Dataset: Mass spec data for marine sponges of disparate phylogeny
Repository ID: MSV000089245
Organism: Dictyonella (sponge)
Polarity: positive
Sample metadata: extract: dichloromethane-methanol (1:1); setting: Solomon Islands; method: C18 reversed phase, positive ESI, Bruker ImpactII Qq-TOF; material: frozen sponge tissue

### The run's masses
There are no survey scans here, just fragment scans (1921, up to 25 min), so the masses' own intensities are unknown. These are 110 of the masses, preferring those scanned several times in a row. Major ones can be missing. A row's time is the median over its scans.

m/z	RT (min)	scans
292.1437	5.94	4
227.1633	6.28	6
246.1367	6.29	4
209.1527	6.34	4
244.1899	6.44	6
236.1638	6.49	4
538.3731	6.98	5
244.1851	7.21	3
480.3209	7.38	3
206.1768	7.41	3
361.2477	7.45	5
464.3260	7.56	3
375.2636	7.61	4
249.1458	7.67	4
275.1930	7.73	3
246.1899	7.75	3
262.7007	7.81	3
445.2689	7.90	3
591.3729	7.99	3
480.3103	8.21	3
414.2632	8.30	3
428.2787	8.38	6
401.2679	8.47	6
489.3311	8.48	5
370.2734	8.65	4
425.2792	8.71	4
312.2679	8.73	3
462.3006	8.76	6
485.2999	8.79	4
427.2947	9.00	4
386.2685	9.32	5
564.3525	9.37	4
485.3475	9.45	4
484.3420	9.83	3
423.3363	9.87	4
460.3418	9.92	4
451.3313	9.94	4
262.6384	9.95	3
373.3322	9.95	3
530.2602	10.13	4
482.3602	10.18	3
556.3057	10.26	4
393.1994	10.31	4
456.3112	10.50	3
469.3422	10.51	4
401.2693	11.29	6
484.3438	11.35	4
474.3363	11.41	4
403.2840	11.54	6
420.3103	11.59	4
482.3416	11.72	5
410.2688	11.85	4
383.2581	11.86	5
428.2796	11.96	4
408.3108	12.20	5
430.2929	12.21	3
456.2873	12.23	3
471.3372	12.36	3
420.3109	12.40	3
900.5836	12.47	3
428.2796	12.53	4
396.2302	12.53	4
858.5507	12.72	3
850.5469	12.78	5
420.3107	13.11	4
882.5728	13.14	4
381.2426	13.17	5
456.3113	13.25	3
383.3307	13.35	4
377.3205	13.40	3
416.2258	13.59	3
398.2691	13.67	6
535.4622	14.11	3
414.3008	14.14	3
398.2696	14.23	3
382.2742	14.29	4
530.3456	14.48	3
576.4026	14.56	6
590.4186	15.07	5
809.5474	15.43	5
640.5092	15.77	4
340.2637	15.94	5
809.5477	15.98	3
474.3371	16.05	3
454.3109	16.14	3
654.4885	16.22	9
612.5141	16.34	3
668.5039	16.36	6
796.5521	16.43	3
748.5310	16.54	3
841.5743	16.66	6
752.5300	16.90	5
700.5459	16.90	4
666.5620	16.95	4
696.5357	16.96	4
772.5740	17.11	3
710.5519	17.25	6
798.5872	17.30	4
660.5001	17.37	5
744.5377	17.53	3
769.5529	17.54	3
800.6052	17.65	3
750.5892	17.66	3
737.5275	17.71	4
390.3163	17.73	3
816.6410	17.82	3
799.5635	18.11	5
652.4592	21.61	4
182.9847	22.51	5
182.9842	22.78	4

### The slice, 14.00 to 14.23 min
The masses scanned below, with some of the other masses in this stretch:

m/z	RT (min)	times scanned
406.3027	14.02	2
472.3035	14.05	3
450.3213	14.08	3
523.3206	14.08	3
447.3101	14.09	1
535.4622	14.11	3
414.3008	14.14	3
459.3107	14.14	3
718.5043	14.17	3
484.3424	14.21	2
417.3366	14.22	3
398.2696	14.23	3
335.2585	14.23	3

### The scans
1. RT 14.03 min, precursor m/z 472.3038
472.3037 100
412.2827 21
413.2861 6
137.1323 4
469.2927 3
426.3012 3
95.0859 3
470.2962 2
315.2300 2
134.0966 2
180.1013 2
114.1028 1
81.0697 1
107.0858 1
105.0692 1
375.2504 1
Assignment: C26H43NNaO5+; most likely C26H43NO5 as [M+Na]+. No structure assigned.
Assigned peaks: 426.3012 = C25H41NNaO3+ (loss of CH2O2) | 412.2827 = C24H39NNaO3+ (loss of C2H4O2) | 180.1013 = C10H14NO2+ | 134.0966 = C9H12N+ | 107.0858 = C8H11+ | 105.0692 = C8H9+ | 95.0859 = C7H11+ | 81.0697 = C6H9+

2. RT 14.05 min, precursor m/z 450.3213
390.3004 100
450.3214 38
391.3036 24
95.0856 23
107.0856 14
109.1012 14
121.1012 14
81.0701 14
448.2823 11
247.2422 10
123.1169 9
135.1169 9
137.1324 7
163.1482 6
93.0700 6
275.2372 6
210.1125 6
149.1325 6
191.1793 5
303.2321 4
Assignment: Appears at about the same time as scan 1, and the two masses fit one molecule, C26H43NO5, as [M+Na]+ there and [M+H]+ here. The ion is then C26H44NO5+.
Assigned peaks: 450.3214 = precursor | 390.3004 = C24H40NO3+ (loss of C2H4O2) | 303.2321 = C20H31O2+ (loss of C6H13NO3) | 275.2372 = C19H31O+ (loss of C7H13NO4) | 247.2422 = C18H31+ | 210.1125 = C11H16NO3+ | 191.1793 = C14H23+ | 163.1482 = C12H19+ | 149.1325 = C11H17+ | 135.1169 = C10H15+ | 109.1012 = C8H13+ | 107.0856 = C8H11+ | 95.0856 = C7H11+ | 93.0700 = C7H9+ | 81.0701 = C6H9+

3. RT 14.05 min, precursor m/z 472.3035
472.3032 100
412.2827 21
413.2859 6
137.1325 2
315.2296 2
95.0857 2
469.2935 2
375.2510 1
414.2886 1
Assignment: C26H43NNaO5+; most likely C26H43NO5 as [M+Na]+. No structure assigned.
Assigned peaks: 472.3032 = precursor | 412.2827 = C24H39NNaO3+ (loss of C2H4O2) | 95.0857 = C7H11+

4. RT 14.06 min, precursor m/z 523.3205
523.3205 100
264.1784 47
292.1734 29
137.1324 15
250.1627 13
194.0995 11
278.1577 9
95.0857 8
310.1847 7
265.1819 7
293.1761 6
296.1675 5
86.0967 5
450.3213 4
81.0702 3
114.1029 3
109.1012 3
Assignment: Small ions: 109.1012 C8H13+, 95.0857 C7H11+, 86.0967 C5H12N+, 81.0702 C6H9+. Ranked ion formulas (unconfirmed): C28H47N2O5S+, score 0.18. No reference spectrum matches.

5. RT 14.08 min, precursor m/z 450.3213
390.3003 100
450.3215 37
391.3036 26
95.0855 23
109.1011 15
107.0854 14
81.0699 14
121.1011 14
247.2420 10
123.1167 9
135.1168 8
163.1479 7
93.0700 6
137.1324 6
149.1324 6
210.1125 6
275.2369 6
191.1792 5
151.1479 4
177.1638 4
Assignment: Elutes with scan 1, and the two masses fit one molecule, C26H43NO5, as [M+Na]+ there and [M+H]+ here. The ion is then C26H44NO5+.
Assigned peaks: 450.3215 = precursor | 390.3003 = C24H40NO3+ (loss of C2H4O2) | 275.2369 = C19H31O+ (loss of C7H13NO4) | 247.2420 = C18H31+ | 210.1125 = C11H16NO3+ | 191.1792 = C14H23+ | 177.1638 = C13H21+ | 163.1479 = C12H19+ | 151.1479 = C11H19+ | 149.1324 = C11H17+ | 135.1168 = C10H15+ | 109.1011 = C8H13+ | 107.0854 = C8H11+ | 95.0855 = C7H11+ | 93.0700 = C7H9+ | 81.0699 = C6H9+

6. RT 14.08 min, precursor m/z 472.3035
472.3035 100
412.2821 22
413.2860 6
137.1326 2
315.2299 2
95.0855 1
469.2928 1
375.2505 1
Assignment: C26H43NNaO5+; most likely C26H43NO5 as [M+Na]+. No structure assigned.
Assigned peaks: 412.2821 = C24H39NNaO3+ (loss of C2H4O2) | 95.0855 = C7H11+

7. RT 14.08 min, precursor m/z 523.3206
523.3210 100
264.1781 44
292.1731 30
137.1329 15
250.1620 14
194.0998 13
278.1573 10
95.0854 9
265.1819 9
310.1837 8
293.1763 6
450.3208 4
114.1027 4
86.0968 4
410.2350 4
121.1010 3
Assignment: Small ions: 95.0854 C7H11+, 86.0968 C5H12N+. Ranked ion formulas (unconfirmed): C28H47N2O5S+, score 0.19. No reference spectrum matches.

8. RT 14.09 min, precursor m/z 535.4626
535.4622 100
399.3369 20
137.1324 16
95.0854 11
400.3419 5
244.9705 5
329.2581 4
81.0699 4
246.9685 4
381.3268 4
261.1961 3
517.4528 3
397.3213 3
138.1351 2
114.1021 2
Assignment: C36H59N2O+; most likely C36H58N2O as [M+H]+. No structure assigned.
Assigned peaks: 535.4622 = precursor | 517.4528 = C36H57N2+ (loss of H2O) | 399.3369 = C26H43N2O+ (loss of C10H16) | 397.3213 = C26H41N2O+ (loss of C10H18) | 381.3268 = C26H41N2+ (loss of C10H18O) | 329.2581 = C21H33N2O+ | 261.1961 = C16H25N2O+ | 95.0854 = C7H11+ | 81.0699 = C6H9+

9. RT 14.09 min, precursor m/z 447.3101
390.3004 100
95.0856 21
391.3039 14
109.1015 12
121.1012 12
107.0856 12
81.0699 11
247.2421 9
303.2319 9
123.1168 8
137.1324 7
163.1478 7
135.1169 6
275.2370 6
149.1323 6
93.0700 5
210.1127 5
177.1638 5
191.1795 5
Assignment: Ion formula C27H43O5+; adduct and structure open. A better scan would help confirm this. Much of the strong signal is not assigned to this ion.

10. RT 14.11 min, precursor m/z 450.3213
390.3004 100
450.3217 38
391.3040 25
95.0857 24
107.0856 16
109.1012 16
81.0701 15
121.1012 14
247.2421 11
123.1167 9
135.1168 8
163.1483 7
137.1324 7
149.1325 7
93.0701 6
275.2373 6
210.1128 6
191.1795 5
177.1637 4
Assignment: Appears at about the same time as scan 1, and together they fit one molecule, C26H43NO5, as [M+Na]+ there and [M+H]+ here. So this ion is probably C26H44NO5+.
Assigned peaks: 450.3217 = precursor | 390.3004 = C24H40NO3+ (loss of C2H4O2) | 275.2373 = C19H31O+ (loss of C7H13NO4) | 247.2421 = C18H31+ | 210.1128 = C11H16NO3+ | 191.1795 = C14H23+ | 177.1637 = C13H21+ | 163.1483 = C12H19+ | 149.1325 = C11H17+ | 135.1168 = C10H15+ | 109.1012 = C8H13+ | 107.0856 = C8H11+ | 95.0857 = C7H11+ | 93.0701 = C7H9+ | 81.0701 = C6H9+

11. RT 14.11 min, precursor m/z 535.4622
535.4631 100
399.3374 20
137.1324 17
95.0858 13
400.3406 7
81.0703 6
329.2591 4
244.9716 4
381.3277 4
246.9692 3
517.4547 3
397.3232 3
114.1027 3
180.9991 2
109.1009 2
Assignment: C36H59N2O+; most likely C36H58N2O as [M+H]+. No structure assigned.
Assigned peaks: 535.4631 = precursor | 517.4547 = C36H57N2+ (loss of H2O) | 399.3374 = C26H43N2O+ (loss of C10H16) | 397.3232 = C26H41N2O+ (loss of C10H18) | 381.3277 = C26H41N2+ (loss of C10H18O) | 329.2591 = C21H33N2O+ | 109.1009 = C8H13+ | 95.0858 = C7H11+ | 81.0703 = C6H9+

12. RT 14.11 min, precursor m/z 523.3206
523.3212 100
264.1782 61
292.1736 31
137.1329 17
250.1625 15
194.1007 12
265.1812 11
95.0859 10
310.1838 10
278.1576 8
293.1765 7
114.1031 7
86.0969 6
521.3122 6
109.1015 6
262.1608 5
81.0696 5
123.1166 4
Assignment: Small ions: 109.1015 C8H13+, 95.0859 C7H11+, 86.0969 C5H12N+, 81.0696 C6H9+. Ranked ion formulas (unconfirmed): C28H47N2O5S+, score 0.17. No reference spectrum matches.

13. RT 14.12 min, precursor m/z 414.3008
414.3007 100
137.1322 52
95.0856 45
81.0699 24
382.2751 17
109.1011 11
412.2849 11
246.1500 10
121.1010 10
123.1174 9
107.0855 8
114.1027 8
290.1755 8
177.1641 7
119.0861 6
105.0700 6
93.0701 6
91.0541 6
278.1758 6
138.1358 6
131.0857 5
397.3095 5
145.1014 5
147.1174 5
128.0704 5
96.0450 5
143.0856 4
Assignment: Ion formula C26H40NO3+; adduct and structure open.
Assigned peaks: 414.3007 = precursor | 382.2751 = C25H36NO2+ (loss of CH4O) | 290.1755 = C17H24NO3+ (loss of C9H16) | 278.1758 = C16H24NO3+ (loss of C10H16) | 246.1500 = C15H20NO2+ (loss of C11H20O) | 177.1641 = C13H21+ | 147.1174 = C11H15+ | 145.1014 = C11H13+ | 143.0856 = C11H11+ | 131.0857 = C10H11+ | 128.0704 = C6H10NO2+ | 119.0861 = C9H11+ | 109.1011 = C8H13+ | 107.0855 = C8H11+ | 105.0700 = C8H9+ | 96.0450 = C5H6NO+ | 95.0856 = C7H11+ | 93.0701 = C7H9+ | 91.0541 = C7H7+ | 81.0699 = C6H9+

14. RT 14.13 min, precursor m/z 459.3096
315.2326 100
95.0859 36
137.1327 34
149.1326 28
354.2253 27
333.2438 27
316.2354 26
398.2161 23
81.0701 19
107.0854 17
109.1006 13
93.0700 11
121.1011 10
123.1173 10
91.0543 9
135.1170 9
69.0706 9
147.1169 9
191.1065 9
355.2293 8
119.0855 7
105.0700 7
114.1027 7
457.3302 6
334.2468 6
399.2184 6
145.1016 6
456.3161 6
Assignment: C28H43O5+; most likely C28H42O5 as [M+H]+. No structure assigned.
Ranked candidates for C28H42O5 [M+H]+: 0.19 Chaxine B, CC(C)C(C)C=CC(C)C1CCC2C(=CC(=O)OC3(C)CCC(O)CC3=O)C(=O)CCC21C | 0.13 CC(C)C(C)C=CC(C)C1CCC2C(=CC(=O)OC3CCC(C)(O)C(=O)C3)C(=O)CCC21C | 0.68 not listed
Assigned peaks: 333.2438 = C21H33O3+ (loss of C7H10O2) | 315.2326 = C21H31O2+ (loss of C7H12O3) | 191.1065 = C12H15O2+ | 149.1326 = C11H17+ | 147.1169 = C11H15+ | 145.1016 = C11H13+ | 135.1170 = C10H15+ | 119.0855 = C9H11+ | 109.1006 = C8H13+ | 107.0854 = C8H11+ | 105.0700 = C8H9+ | 95.0859 = C7H11+ | 93.0700 = C7H9+ | 91.0543 = C7H7+ | 81.0701 = C6H9+ | 69.0706 = C5H9+

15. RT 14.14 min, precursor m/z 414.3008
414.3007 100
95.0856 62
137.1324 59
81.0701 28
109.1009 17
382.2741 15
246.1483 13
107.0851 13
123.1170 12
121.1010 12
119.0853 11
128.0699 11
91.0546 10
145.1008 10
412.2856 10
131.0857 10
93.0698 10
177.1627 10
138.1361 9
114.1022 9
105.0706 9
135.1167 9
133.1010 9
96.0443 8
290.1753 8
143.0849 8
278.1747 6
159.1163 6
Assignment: Ion formula C26H40NO3+; adduct and structure open.
Assigned peaks: 414.3007 = precursor | 382.2741 = C25H36NO2+ (loss of CH4O) | 290.1753 = C17H24NO3+ (loss of C9H16) | 278.1747 = C16H24NO3+ (loss of C10H16) | 246.1483 = C15H20NO2+ (loss of C11H20O) | 177.1627 = C13H21+ | 159.1163 = C12H15+ | 145.1008 = C11H13+ | 143.0849 = C11H11+ | 135.1167 = C10H15+ | 133.1010 = C10H13+ | 131.0857 = C10H11+ | 128.0699 = C6H10NO2+ | 119.0853 = C9H11+ | 109.1009 = C8H13+ | 107.0851 = C8H11+ | 105.0706 = C8H9+ | 96.0443 = C5H6NO+ | 95.0856 = C7H11+ | 93.0698 = C7H9+ | 91.0546 = C7H7+ | 81.0701 = C6H9+

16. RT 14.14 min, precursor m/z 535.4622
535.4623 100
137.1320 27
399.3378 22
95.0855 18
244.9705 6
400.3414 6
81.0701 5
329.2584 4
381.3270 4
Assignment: C36H59N2O+; most likely C36H58N2O as [M+H]+. No structure assigned.
Assigned peaks: 535.4623 = precursor | 399.3378 = C26H43N2O+ (loss of C10H16) | 381.3270 = C26H41N2+ (loss of C10H18O) | 329.2584 = C21H33N2O+ | 95.0855 = C7H11+ | 81.0701 = C6H9+

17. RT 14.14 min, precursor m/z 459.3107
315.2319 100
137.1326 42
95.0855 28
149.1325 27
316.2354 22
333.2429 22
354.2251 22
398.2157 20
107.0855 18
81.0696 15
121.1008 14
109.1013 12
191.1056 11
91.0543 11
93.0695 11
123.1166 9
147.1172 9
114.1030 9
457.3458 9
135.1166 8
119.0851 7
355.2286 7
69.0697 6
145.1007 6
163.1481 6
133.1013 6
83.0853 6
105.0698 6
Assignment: C28H43O5+; most likely C28H42O5 as [M+H]+. No structure assigned.
Ranked candidates for C28H42O5 [M+H]+: 0.19 Chaxine B, CC(C)C(C)C=CC(C)C1CCC2C(=CC(=O)OC3(C)CCC(O)CC3=O)C(=O)CCC21C | 0.13 CC(C)C(C)C=CC(C)C1CCC2C(=CC(=O)OC3CCC(C)(O)C(=O)C3)C(=O)CCC21C | 0.68 not listed
Assigned peaks: 333.2429 = C21H33O3+ (loss of C7H10O2) | 315.2319 = C21H31O2+ (loss of C7H12O3) | 191.1056 = C12H15O2+ | 163.1481 = C12H19+ | 149.1325 = C11H17+ | 147.1172 = C11H15+ | 145.1007 = C11H13+ | 135.1166 = C10H15+ | 133.1013 = C10H13+ | 119.0851 = C9H11+ | 109.1013 = C8H13+ | 107.0855 = C8H11+ | 105.0698 = C8H9+ | 95.0855 = C7H11+ | 93.0695 = C7H9+ | 91.0543 = C7H7+ | 83.0853 = C6H11+ | 81.0696 = C6H9+ | 69.0697 = C5H9+

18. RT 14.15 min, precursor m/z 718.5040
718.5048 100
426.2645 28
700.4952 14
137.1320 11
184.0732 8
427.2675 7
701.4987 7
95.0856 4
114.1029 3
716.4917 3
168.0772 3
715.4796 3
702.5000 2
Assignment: Neutral losses: H2O to 700.4952. Ranked ion formulas (unconfirmed): C38H73NO9P+, score 0.64. If right, neutral C38H72NO9P, [M+H]+. Assuming C38H73NO9P+: fragments: 700.4952 C38H71NO8P+, 426.2645 C19H41NO7P+, 184.0732 C5H15NO4P+, 168.0772 C5H15NO3P+, 95.0856 C7H11+. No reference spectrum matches.

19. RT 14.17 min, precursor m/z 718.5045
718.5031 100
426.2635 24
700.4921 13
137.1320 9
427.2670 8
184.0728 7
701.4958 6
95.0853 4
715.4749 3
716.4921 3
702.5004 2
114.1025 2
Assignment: Neutral losses: H2O to 700.4921. Small ions: 95.0853 C7H11+. No confident formula. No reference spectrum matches.

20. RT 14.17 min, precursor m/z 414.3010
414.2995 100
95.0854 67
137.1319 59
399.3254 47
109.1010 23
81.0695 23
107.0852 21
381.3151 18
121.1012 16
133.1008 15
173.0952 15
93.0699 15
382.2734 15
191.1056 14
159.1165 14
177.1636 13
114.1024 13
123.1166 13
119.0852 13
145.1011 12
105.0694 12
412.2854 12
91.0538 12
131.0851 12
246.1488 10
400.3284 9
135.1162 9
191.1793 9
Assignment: Ion formula C26H40NO3+; adduct and structure open.
Assigned peaks: 414.2995 = precursor | 382.2734 = C25H36NO2+ (loss of CH4O) | 246.1488 = C15H20NO2+ (loss of C11H20O) | 191.1793 = C14H23+ | 191.1056 = C12H15O2+ | 177.1636 = C13H21+ | 173.0952 = C12H13O+ | 159.1165 = C12H15+ | 145.1011 = C11H13+ | 135.1162 = C10H15+ | 133.1008 = C10H13+ | 131.0851 = C10H11+ | 119.0852 = C9H11+ | 109.1010 = C8H13+ | 107.0852 = C8H11+ | 105.0694 = C8H9+ | 95.0854 = C7H11+ | 93.0699 = C7H9+ | 91.0538 = C7H7+ | 81.0695 = C6H9+

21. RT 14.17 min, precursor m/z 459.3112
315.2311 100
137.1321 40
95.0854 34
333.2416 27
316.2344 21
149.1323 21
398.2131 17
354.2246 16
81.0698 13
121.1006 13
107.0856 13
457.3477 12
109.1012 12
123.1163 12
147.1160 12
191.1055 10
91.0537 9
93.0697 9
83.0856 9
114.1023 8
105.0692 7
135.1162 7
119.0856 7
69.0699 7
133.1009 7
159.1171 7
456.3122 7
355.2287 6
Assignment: C28H43O5+; most likely C28H42O5 as [M+H]+. No structure assigned.
Ranked candidates for C28H42O5 [M+H]+: 0.19 Chaxine B, CC(C)C(C)C=CC(C)C1CCC2C(=CC(=O)OC3(C)CCC(O)CC3=O)C(=O)CCC21C | 0.13 CC(C)C(C)C=CC(C)C1CCC2C(=CC(=O)OC3CCC(C)(O)C(=O)C3)C(=O)CCC21C | 0.68 not listed
Assigned peaks: 333.2416 = C21H33O3+ (loss of C7H10O2) | 315.2311 = C21H31O2+ (loss of C7H12O3) | 191.1055 = C12H15O2+ | 159.1171 = C12H15+ | 149.1323 = C11H17+ | 147.1160 = C11H15+ | 135.1162 = C10H15+ | 133.1009 = C10H13+ | 119.0856 = C9H11+ | 109.1012 = C8H13+ | 107.0856 = C8H11+ | 105.0692 = C8H9+ | 95.0854 = C7H11+ | 93.0697 = C7H9+ | 91.0537 = C7H7+ | 83.0856 = C6H11+ | 81.0698 = C6H9+ | 69.0699 = C5H9+

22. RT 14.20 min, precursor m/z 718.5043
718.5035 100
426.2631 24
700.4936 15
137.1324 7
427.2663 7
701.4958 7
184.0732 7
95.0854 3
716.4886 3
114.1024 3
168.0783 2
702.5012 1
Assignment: Neutral losses: H2O to 700.4936. Ranked ion formulas (unconfirmed): C45H68NO6+, score 0.56; C38H73NO9P+, score 0.42. If right, neutral C45H67NO6, [M+H]+. Assuming C45H68NO6+: assigned product ions: 700.4936 C45H66NO5+, 426.2631 C26H36NO4+, 95.0854 C7H11+. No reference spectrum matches.

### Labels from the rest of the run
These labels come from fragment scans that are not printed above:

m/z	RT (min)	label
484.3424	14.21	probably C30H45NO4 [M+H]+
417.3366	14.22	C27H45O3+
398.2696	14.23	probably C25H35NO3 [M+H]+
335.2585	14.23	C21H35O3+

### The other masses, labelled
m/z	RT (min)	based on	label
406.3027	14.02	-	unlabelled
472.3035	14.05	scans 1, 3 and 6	probably C26H43NO5 [M+Na]+
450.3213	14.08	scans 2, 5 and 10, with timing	probably [M+H]+ of the molecule that gives 472.3035 (C26H43NO5)
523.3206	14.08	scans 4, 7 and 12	unlabelled
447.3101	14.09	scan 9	probably C27H43O5+ (the spectrum may be mixed)
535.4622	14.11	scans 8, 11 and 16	probably C36H58N2O [M+H]+
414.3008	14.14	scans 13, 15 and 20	C26H40NO3+
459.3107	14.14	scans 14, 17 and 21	probably C28H42O5 [M+H]+
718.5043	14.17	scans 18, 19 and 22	unlabelled

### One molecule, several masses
- At 14.05 min, 2 masses probably come from one molecule, C26H43NO5: 472.3035 [M+Na]+ and 450.3213 [M+H]+.